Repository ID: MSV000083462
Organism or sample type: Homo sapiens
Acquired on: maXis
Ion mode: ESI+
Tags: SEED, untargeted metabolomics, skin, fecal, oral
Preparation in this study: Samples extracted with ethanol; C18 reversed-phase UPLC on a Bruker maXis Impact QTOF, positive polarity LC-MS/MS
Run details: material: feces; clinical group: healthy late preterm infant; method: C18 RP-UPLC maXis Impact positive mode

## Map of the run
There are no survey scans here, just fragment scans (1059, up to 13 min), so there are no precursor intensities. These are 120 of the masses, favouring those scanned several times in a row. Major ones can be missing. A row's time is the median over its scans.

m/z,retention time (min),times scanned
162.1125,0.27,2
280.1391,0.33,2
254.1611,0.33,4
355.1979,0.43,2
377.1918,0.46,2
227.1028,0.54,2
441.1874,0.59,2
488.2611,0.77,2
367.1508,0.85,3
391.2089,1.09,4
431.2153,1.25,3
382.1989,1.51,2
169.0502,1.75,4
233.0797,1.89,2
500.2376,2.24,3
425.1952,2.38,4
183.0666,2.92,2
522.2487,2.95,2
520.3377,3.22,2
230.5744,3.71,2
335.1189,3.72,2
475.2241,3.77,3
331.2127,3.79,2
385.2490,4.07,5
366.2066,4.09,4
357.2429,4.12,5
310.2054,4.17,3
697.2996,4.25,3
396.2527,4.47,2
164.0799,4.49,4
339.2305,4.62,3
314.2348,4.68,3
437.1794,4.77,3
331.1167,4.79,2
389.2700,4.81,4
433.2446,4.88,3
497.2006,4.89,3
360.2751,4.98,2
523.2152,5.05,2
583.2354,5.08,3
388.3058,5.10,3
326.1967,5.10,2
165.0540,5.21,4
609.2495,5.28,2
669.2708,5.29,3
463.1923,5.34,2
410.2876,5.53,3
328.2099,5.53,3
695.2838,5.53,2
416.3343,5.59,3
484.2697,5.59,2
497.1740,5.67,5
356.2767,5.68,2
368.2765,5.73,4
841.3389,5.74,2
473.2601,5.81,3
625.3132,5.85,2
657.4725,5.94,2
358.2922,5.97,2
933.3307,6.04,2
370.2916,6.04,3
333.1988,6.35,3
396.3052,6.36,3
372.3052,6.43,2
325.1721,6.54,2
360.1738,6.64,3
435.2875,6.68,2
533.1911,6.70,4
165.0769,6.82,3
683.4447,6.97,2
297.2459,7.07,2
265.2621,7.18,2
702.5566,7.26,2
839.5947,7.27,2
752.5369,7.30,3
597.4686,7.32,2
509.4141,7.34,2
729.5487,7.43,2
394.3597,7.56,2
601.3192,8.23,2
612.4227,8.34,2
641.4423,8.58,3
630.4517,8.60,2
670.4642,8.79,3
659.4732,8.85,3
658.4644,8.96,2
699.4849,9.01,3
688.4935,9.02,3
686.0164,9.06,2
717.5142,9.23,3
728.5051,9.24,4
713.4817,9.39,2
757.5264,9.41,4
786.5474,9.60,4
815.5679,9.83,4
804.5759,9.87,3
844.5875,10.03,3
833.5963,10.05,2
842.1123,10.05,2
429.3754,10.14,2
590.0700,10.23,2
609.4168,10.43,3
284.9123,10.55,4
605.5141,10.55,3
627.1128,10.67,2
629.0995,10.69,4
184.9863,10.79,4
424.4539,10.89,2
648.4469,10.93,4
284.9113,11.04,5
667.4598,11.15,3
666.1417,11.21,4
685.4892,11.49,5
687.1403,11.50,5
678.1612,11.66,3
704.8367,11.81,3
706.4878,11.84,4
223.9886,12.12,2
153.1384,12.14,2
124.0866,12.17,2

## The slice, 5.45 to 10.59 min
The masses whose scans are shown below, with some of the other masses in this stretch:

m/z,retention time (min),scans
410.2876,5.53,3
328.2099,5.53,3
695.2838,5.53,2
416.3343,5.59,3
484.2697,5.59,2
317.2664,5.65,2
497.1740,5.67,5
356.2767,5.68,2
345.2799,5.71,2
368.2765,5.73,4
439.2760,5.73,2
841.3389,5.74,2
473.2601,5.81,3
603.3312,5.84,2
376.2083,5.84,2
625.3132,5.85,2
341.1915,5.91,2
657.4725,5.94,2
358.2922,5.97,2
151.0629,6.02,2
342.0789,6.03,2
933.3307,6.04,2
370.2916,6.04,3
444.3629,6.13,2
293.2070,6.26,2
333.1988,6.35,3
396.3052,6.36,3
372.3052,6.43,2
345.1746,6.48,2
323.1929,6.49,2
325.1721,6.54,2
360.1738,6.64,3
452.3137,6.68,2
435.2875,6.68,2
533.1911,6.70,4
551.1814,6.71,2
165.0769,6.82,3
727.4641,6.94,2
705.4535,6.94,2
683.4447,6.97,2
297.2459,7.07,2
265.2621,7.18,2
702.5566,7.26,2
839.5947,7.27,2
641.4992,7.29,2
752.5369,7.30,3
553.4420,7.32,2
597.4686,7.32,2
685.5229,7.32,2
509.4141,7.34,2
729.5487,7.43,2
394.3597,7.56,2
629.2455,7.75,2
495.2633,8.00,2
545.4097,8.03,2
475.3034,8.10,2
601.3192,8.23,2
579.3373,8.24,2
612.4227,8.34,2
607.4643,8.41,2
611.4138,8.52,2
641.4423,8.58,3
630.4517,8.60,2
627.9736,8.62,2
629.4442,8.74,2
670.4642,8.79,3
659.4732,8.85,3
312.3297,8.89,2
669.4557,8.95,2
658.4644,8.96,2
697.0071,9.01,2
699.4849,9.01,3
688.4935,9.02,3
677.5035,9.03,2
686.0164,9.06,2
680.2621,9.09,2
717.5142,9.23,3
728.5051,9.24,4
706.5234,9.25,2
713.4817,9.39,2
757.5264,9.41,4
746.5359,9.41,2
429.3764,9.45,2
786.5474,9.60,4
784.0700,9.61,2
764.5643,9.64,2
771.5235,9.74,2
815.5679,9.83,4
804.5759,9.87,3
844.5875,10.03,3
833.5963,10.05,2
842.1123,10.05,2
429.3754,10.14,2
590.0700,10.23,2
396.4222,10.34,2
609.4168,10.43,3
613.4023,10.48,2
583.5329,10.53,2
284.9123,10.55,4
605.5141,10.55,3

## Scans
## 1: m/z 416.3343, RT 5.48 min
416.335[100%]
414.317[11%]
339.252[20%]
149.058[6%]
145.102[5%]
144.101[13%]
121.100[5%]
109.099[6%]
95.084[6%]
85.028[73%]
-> Probably CAR 16:0;O, C23H45NO5, as [M+H]+.
Peaks:
85.028 C4H5O2+
95.084 C7H11+
109.099 C8H13+
121.100 C9H13+
144.101 C7H14NO2+
339.252 C20H35O4+
416.335 C23H46NO5+ (precursor)

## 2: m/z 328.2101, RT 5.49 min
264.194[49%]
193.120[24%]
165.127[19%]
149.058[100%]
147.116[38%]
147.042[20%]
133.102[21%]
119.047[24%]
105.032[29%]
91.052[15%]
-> Best ion formula, uncertain: C17H30NO5+. This scan alone may not settle the call.
Peaks:
133.102 C10H13+ (loss of C7H17NO5)
147.042 C9H7O2+
147.116 C11H15+ (loss of C6H15NO5)
149.058 C9H9O2+
165.127 C11H17O+ (loss of C6H13NO4)
193.120 C12H17O2+ (loss of C5H13NO3)
264.194 C16H26NO2+ (loss of CH2O2 + H2O)

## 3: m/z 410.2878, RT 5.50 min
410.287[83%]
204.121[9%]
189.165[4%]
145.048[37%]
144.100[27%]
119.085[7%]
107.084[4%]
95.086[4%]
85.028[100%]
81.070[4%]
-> Tentatively the lipid CAR 16:3;O (C23H39NO5, [M+H]+).
Peaks:
85.028 C4H5O2+
95.086 C7H11+
107.084 C8H11+
119.085 C9H11+
144.100 C7H14NO2+
145.048 C6H9O4+
204.121 C9H18NO4+
410.287 C23H40NO5+ (precursor)

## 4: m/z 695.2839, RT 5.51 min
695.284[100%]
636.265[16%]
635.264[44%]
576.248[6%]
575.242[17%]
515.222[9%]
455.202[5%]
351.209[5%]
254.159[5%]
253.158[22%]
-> Best ion formula, uncertain: C32H48NaO15+.
Peaks:
455.202 C24H32NaO7+
515.222 C26H36NaO9+ (loss of C6H12O6)
635.264 C30H44NaO13+ (loss of C2H4O2)
695.284 C32H48NaO15+ (precursor)

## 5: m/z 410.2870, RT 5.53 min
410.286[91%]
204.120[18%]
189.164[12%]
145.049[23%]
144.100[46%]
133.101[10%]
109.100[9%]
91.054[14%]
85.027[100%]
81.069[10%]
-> Tentatively the lipid CAR 16:3;O (C23H39NO5, [M+H]+).
Peaks:
81.069 C6H9+
85.027 C4H5O2+
91.054 C7H7+
109.100 C8H13+
133.101 C10H13+
144.100 C7H14NO2+
145.049 C6H9O4+
189.164 C14H21+
410.286 C23H40NO5+ (precursor)

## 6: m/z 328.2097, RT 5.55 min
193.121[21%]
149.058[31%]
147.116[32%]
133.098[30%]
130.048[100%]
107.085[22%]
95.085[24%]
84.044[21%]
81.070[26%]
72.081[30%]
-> The ion is C17H30NO5+.
Peaks:
72.081 C4H10N+
81.070 C6H9+
84.044 C4H6NO+
95.085 C7H11+
107.085 C8H11+
130.048 C5H8NO3+ (loss of C12H22O2)
147.116 C11H15+ (loss of C6H15NO5)
149.058 C9H9O2+
193.121 C12H17O2+ (loss of C5H13NO3)

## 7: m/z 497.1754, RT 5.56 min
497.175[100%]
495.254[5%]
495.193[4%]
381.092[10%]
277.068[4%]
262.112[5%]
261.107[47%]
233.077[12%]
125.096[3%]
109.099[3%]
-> Ion C25H30NaO9+, likely [M+Na]+ of C25H30O9; structure open. This scan alone may not settle the call.
Peaks:
233.077 C11H14NaO4+
261.107 C13H18NaO4+
381.092 C19H18NaO7+ (loss of C6H12O2)
497.175 C25H30NaO9+ (precursor)

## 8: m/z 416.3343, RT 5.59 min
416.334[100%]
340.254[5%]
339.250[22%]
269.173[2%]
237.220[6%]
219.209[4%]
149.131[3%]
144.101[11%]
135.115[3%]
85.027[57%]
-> [M+H]+ of CAR 16:0;O, C23H45NO5.
Peaks:
85.027 C4H5O2+
135.115 C10H15+
144.101 C7H14NO2+
149.131 C11H17+
219.209 C16H27+
237.220 C16H29O+ (loss of C7H17NO4)
339.250 C20H35O4+
416.334 C23H46NO5+ (precursor)

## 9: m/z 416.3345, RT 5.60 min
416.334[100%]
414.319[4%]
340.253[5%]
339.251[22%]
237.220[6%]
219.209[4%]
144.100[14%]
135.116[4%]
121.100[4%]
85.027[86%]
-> Probably CAR 16:0;O, C23H45NO5, as [M+H]+. This scan alone may not settle the call.
Peaks:
85.027 C4H5O2+
121.100 C9H13+
135.116 C10H15+
144.100 C7H14NO2+
219.209 C16H27+
237.220 C16H29O+ (loss of C7H17NO4)
339.251 C20H35O4+
416.334 C23H46NO5+ (precursor)

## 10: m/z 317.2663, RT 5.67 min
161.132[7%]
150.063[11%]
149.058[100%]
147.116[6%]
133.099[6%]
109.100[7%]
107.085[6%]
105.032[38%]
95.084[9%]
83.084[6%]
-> Ion C18H37O4+, likely [M+H]+ of C18H36O4; structure open. Some main peaks are unassigned, so the spectrum may be mixed.

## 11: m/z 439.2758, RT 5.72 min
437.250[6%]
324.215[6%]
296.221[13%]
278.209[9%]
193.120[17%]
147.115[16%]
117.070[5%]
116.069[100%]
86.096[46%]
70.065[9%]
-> Best ion formula, uncertain: C23H39N2O6+.
Structure candidates for C23H38N2O6 [M+H]+, most likely first:
CCC(C)C(NC(=O)CC1CCC(=O)C1CCCCCO)C(=O)N1CCCC1C(=O)O (in silico), p=0.17
none of these, p=0.83
Peaks:
70.065 C4H8N+
86.096 C5H12N+
116.069 C5H10NO2+
147.115 C6H15N2O2+
193.120 C7H17N2O4+
296.221 C17H30NO3+ (loss of C6H9NO3)
324.215 C18H30NO4+ (loss of C5H9NO2)

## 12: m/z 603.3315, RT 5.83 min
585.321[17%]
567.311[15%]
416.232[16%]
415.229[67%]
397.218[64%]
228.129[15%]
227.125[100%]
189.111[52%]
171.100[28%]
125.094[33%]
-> Best ion formula, uncertain: C30H49O12+. What was isolated is the M+2 isotope of that ion.

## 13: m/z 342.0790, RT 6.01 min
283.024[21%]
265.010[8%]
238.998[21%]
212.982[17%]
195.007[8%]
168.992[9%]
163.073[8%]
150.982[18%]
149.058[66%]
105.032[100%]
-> Reads as calcium adduct ion (CaC17H19N2OCl+).

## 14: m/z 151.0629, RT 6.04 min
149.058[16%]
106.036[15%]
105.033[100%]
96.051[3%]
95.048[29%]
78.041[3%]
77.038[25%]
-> Best ion formula, uncertain: C6H7N4O+. This scan alone may not settle the call.

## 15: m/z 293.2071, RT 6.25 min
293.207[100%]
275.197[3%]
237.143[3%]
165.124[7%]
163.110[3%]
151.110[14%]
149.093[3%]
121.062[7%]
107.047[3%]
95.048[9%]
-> Best ion formula, uncertain: C16H30NaO3+. This scan alone may not settle the call.
Peaks:
107.047 C5H8NaO+ (loss of C11H22O2)
121.062 C6H10NaO+ (loss of C10H20O2)
149.093 C8H14NaO+ (loss of C8H16O2)
163.110 C9H16NaO+ (loss of C7H14O2)
165.124 C9H18NaO+ (loss of C7H12O2)
275.197 C16H28NaO2+ (loss of H2O)
293.207 C16H30NaO3+ (precursor)

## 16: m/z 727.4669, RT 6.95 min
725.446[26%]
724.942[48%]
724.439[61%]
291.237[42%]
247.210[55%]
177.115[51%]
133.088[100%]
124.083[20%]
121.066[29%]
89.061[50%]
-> Best ion formula, uncertain: C37H68NaO12+. This ion alone may not settle the call.

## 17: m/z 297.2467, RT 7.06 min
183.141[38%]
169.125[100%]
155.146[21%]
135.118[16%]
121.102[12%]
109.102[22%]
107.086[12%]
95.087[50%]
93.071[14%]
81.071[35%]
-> Best ion formula, uncertain: C18H33O3+. This scan alone may not settle the call.
Peaks:
81.071 C6H9+
93.071 C7H9+
95.087 C7H11+
107.086 C8H11+ (loss of C10H22O3)
109.102 C8H13+ (loss of C10H20O3)
121.102 C9H13+ (loss of C9H20O3)
135.118 C10H15+ (loss of C8H18O3)

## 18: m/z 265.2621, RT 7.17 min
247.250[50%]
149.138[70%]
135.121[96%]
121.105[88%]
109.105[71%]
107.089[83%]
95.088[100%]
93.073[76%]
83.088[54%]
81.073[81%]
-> Best ion formula, uncertain: C17H33N2+. Some main peaks are unassigned, so the spectrum may be mixed.

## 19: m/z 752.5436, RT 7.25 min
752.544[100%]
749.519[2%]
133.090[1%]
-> Best ion formula, uncertain: C39H79NO10P+.

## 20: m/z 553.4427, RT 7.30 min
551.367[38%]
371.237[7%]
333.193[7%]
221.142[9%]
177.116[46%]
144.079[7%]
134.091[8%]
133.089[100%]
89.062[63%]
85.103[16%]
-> Best ion formula, uncertain: C28H61N2O8+. This ion alone may not settle the call.
Peaks:
85.103 C6H13+
144.079 C10H10N+
371.237 C15H35N2O8+ (loss of C13H26)

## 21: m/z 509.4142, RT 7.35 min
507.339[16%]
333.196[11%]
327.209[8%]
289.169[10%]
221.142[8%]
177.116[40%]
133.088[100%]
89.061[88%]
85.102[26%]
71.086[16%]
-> Best ion formula, uncertain: C27H57O8+. Some main peaks are unassigned, so the spectrum may be mixed.

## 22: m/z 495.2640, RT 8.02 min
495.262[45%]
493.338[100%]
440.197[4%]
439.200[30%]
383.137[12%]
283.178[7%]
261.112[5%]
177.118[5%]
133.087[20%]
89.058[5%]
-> Best ion formula, uncertain: C30H40O4P+. This scan alone may not settle the call.

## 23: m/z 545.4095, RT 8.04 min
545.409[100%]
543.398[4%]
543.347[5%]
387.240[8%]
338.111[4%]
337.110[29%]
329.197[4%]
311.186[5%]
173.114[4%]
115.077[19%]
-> Best ion formula, uncertain: C28H58NaO8+. This ion alone may not settle the call.

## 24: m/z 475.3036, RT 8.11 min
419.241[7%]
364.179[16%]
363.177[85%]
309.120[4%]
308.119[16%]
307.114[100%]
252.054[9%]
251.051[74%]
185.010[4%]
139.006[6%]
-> Best ion formula, uncertain: C28H44O4P+. This scan alone may not settle the call. Some main peaks are unassigned, so the spectrum may be mixed.

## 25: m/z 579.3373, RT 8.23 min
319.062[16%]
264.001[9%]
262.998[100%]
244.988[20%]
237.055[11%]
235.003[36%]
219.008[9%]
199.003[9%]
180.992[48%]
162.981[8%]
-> Best ion formula, uncertain: C28H52O10P+. This scan alone may not settle the call.

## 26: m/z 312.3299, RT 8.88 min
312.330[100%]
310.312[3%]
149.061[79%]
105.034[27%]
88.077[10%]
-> Best ion formula, uncertain: C20H42NO+. This scan alone may not settle the call.

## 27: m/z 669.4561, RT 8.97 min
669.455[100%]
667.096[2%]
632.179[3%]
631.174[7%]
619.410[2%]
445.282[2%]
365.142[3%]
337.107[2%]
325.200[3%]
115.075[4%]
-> Best ion formula, uncertain: C35H67NaO8P+. This ion alone may not settle the call.

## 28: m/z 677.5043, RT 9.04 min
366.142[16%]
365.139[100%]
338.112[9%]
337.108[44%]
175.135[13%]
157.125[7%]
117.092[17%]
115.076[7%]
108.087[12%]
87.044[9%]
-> Best ion formula, uncertain: C37H70N2NaO7+. This scan alone may not settle the call.

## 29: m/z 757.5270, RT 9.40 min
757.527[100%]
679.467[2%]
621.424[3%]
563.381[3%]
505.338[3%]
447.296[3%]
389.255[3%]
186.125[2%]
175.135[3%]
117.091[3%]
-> Best ion formula, uncertain: C42H75N2NaO6P+. This ion alone may not settle the call.
Peaks:
117.091 C6H13O2+
186.125 C11H17NNa+
757.527 C42H75N2NaO6P+ (precursor)

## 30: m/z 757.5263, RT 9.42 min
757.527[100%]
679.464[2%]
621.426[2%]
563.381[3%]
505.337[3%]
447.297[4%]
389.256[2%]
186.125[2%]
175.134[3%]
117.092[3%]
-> Best ion formula, uncertain: C42H75N2NaO6P+. This ion alone may not settle the call.
Peaks:
117.092 C6H13O2+
186.125 C11H17NNa+
757.527 C42H75N2NaO6P+ (precursor)

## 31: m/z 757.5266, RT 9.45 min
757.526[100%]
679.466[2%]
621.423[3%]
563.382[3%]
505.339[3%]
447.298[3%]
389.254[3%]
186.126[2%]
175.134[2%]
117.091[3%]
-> Best ion formula, uncertain: C42H75N2NaO6P+. This ion alone may not settle the call.
Peaks:
117.091 C6H13O2+
757.526 C42H75N2NaO6P+ (precursor)

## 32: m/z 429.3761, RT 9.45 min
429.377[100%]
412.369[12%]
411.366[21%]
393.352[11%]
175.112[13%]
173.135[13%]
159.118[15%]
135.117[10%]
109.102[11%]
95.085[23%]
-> Best ion formula, uncertain: C29H49O2+.
Peaks:
95.085 C7H11+
109.102 C8H13+
135.117 C10H15+
159.118 C12H15+
175.112 C12H15O+
393.352 C29H45+ (loss of 2 H2O)
411.366 C29H47O+ (loss of H2O)
429.377 C29H49O2+ (precursor)

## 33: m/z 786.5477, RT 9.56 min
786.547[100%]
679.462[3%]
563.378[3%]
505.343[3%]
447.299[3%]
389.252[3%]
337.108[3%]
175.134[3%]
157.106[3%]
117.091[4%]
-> Probably PC O-36:6, C44H78NO7P, as [M+Na]+. This ion alone may not settle the call.
Peaks:
117.091 C6H13O2+
175.134 C9H19O3+
786.547 C44H78NNaO7P+ (precursor)

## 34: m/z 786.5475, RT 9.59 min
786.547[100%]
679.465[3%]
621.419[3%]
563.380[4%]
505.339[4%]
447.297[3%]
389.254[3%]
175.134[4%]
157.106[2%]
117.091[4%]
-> Best ion formula, uncertain: C44H78NNaO7P+. This ion alone may not settle the call.
Peaks:
117.091 C6H13O2+
175.134 C9H19O3+
447.297 C25H45NaO3P+
786.547 C44H78NNaO7P+ (precursor)

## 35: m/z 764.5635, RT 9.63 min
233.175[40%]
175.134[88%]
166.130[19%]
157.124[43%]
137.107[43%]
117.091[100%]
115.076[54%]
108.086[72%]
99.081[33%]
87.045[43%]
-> Appears at about the same time as scan 33, and the two masses fit one molecule, C44H78NO7P, as [M+Na]+ there and [M+H]+ here. Tentatively the lipid PC O-36:6 (C44H78NO7P, [M+H]+). This scan alone may not settle the call.
Peaks:
87.045 C4H7O2+
99.081 C6H11O+
115.076 C6H11O2+
117.091 C6H13O2+
157.124 C9H17O2+
175.134 C9H19O3+
233.175 C12H25O4+

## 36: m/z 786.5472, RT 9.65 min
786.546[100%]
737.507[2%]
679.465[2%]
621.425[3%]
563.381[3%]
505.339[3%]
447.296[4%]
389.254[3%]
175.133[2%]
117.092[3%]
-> Best ion formula, uncertain: C44H78NNaO7P+. This ion alone may not settle the call.
Peaks:
117.092 C6H13O2+
175.133 C9H19O3+
786.546 C44H78NNaO7P+ (precursor)

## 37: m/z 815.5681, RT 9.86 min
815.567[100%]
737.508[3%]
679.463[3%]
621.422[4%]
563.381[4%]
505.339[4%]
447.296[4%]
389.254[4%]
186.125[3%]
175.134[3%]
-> Best ion formula, uncertain: C46H81NaO8P+. This ion alone may not settle the call.
Peaks:
175.134 C9H19O3+
737.508 C40H75NaO8P+ (loss of C6H6)

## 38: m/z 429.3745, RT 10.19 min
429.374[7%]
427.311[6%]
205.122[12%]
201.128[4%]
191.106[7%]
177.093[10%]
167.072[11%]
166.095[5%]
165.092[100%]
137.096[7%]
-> Ion C29H49O2+, likely [M+H]+ of C29H48O2; structure open.
Structure candidates for C29H48O2 [M+H]+, most likely first:
Cc1c(C)c2c(c(C)c1O)CCC(C)(C=CCC(C)CCCC(C)CCCC(C)C)O2, p=0.19
Cc1c(C)c2c(c(C)c1O)CCC(C)(CCCC(C)CCCC(C)CCC1CC1C)O2, p=0.05
C=C(C)C(CCC(C)CCCC(C)C)CCC1(C)CCc2c(C)c(O)c(C)c(C)c2O1, p=0.04
CCCCCCCCCCCCCC=CCC1(C)CCc2c(C)c(O)c(C)c(C)c2O1, p=0.03
none of these, p=0.69
Peaks:
137.096 C9H13O+
165.092 C10H13O2+
177.093 C11H13O2+
191.106 C12H15O2+
201.128 C14H17O+
205.122 C13H17O2+
429.374 C29H49O2+ (precursor)

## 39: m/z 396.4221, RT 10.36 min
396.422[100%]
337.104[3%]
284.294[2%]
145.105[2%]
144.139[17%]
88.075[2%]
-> Ion C26H54NO+, likely [M+H]+ of C26H53NO; structure open.
Structure candidates for C26H53NO [M+H]+, most likely first:
N-octadecyloctanamide, CCCCCCCCCCCCCCCCCCNC(=O)CCCCCCC, p=0.46
none of these, p=0.54
Peaks:
88.075 C4H10NO+
144.139 C8H18NO+
284.294 C18H38NO+ (loss of C8H16)
396.422 C26H54NO+ (precursor)

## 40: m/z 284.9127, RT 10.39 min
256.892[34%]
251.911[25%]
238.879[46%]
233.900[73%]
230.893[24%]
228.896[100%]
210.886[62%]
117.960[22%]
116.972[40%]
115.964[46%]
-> Likely inorganic or metal-containing ion.

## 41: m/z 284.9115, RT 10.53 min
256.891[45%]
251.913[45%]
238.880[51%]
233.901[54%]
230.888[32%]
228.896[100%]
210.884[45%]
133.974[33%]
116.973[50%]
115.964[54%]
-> Likely inorganic or metal-containing ion.

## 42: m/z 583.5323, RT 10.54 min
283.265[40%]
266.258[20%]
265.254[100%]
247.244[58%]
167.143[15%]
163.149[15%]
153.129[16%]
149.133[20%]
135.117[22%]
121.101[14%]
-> Ion C36H71O5+, likely [M+H]+ of C36H70O5; structure open. Likely class: Fatty Acyls.
Structure candidates for C36H70O5 [M+H]+, most likely first:
12-(12-hydroxyoctadecanoyloxy)octadecanoic acid, CCCCCCC(O)CCCCCCCCCCC(=O)OC(CCCCCC)CCCCCCCCCCC(=O)O, p=0.15
12-(7-hydroxyoctadecanoyloxy)octadecanoic acid, CCCCCCCCCCCC(O)CCCCCC(=O)OC(CCCCCC)CCCCCCCCCCC(=O)O, p=0.08
8-hydroxyoctadecanoyl 8-hydroxyoctadecanoate, CCCCCCCCCCC(O)CCCCCCC(=O)OC(=O)CCCCCCC(O)CCCCCCCCCC, p=0.05
none of these, p=0.72
Peaks:
121.101 C9H13+
135.117 C10H15+
149.133 C11H17+
153.129 C10H17O+
163.149 C12H19+
167.143 C11H19O+
247.244 C18H31+
265.254 C18H33O+
283.265 C18H35O2+

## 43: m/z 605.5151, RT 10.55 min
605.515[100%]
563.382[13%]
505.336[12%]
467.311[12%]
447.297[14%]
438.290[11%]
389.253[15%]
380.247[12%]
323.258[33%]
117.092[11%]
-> Appears at about the same time as scan 42, and the two masses fit one molecule, C36H70O5, as [M+H]+ there and [M+Na]+ here. That would make the ion C36H70NaO5+.

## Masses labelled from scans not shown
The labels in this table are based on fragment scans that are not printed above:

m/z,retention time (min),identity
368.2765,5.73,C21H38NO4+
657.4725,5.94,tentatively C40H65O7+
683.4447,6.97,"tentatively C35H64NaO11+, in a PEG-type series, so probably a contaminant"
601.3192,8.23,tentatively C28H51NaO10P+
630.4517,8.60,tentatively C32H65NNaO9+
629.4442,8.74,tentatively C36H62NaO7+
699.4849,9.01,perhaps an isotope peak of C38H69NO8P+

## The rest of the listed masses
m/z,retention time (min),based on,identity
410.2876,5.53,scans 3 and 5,"tentatively CAR 16:3;O, C23H39NO5 [M+H]+"
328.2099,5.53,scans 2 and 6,tentatively C17H30NO5+
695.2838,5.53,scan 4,tentatively C32H48NaO15+
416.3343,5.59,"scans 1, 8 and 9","likely CAR 16:0;O, C23H45NO5 [M+H]+"
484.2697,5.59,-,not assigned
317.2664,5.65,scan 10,probably C18H36O4 [M+H]+ (the spectrum may be mixed)
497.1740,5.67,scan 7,probably C25H30O9 [M+Na]+
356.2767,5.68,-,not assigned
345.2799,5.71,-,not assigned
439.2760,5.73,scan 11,tentatively C23H39N2O6+
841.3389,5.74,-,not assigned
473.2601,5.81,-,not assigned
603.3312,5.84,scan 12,perhaps an isotope peak of C30H49O12+
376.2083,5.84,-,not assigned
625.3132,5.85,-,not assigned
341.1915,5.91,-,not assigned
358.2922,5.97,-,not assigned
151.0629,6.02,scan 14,tentatively C6H7N4O+
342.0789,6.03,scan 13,probably a calcium adduct ion
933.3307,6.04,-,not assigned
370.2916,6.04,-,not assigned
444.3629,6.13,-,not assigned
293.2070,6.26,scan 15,tentatively C16H30NaO3+
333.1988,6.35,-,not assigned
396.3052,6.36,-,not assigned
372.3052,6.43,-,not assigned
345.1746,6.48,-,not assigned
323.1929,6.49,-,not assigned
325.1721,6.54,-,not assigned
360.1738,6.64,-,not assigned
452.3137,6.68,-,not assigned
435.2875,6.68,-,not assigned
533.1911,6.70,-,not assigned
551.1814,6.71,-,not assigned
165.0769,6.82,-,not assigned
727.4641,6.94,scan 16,"tentatively C37H68NaO12+, in a PEG-type series, so probably a contaminant"
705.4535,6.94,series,"likely an ethoxylated polymer, one of a series with steps of C2H4O"
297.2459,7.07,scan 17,tentatively C18H33O3+
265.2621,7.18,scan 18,tentatively C17H33N2+ (the spectrum may be mixed)
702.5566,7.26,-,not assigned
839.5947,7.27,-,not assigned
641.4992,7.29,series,"likely an ethoxylated polymer, one of a series with steps of C2H4O"
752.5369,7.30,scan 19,tentatively C39H79NO10P+
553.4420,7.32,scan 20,tentatively C28H61N2O8+
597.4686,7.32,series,"likely an ethoxylated polymer, one of a series with steps of C2H4O"
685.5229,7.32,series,"likely an ethoxylated polymer, one of a series with steps of C2H4O"
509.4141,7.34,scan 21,"tentatively C27H57O8+ (the spectrum may be mixed), in a PEG-type series, so probably a contaminant"
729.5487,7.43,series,"likely an ethoxylated polymer, one of a series with steps of C2H4O"
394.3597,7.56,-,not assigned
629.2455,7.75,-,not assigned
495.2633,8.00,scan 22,tentatively C30H40O4P+
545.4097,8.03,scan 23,tentatively C28H58NaO8+
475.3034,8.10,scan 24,tentatively C28H44O4P+ (the spectrum may be mixed)
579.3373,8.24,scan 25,tentatively C28H52O10P+
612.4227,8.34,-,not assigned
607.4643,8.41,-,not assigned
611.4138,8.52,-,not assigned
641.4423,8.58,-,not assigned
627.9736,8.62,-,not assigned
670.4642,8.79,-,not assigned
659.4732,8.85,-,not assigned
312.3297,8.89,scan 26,tentatively C20H42NO+
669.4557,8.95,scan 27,tentatively C35H67NaO8P+
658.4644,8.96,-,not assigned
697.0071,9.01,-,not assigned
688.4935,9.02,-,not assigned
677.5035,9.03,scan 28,tentatively C37H70N2NaO7+
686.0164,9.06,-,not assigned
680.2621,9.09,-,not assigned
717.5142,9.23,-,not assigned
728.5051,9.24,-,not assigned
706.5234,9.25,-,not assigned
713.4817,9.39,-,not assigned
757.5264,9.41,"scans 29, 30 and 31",tentatively C42H75N2NaO6P+
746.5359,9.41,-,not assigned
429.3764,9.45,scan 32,tentatively C29H49O2+
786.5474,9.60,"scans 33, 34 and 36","likely PC O-36:6, C44H78NO7P [M+Na]+"
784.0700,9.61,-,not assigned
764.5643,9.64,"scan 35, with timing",probably [M+H]+ of the molecule that gives 786.5474 (likely PC O-36:6)
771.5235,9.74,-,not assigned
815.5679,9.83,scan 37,tentatively C46H81NaO8P+
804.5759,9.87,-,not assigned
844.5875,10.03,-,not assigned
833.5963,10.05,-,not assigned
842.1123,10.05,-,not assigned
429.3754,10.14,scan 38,probably C29H48O2 [M+H]+
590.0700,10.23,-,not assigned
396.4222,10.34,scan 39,probably C26H53NO [M+H]+
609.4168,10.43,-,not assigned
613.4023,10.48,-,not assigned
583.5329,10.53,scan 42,probably C36H70O5 [M+H]+
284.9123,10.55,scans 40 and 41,probably an inorganic or metal-containing ion
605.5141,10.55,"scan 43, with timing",probably [M+Na]+ of the molecule that gives 583.5329 (C36H70O5)

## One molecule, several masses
- At 9.60 min, 2 masses probably come from one molecule, likely PC O-36:6 (C44H78NO7P): 786.5474 [M+Na]+ and 764.5643 [M+H]+.
- At 10.53 min, 2 masses probably come from one molecule, C36H70O5: 583.5329 [M+H]+ and 605.5141 [M+Na]+.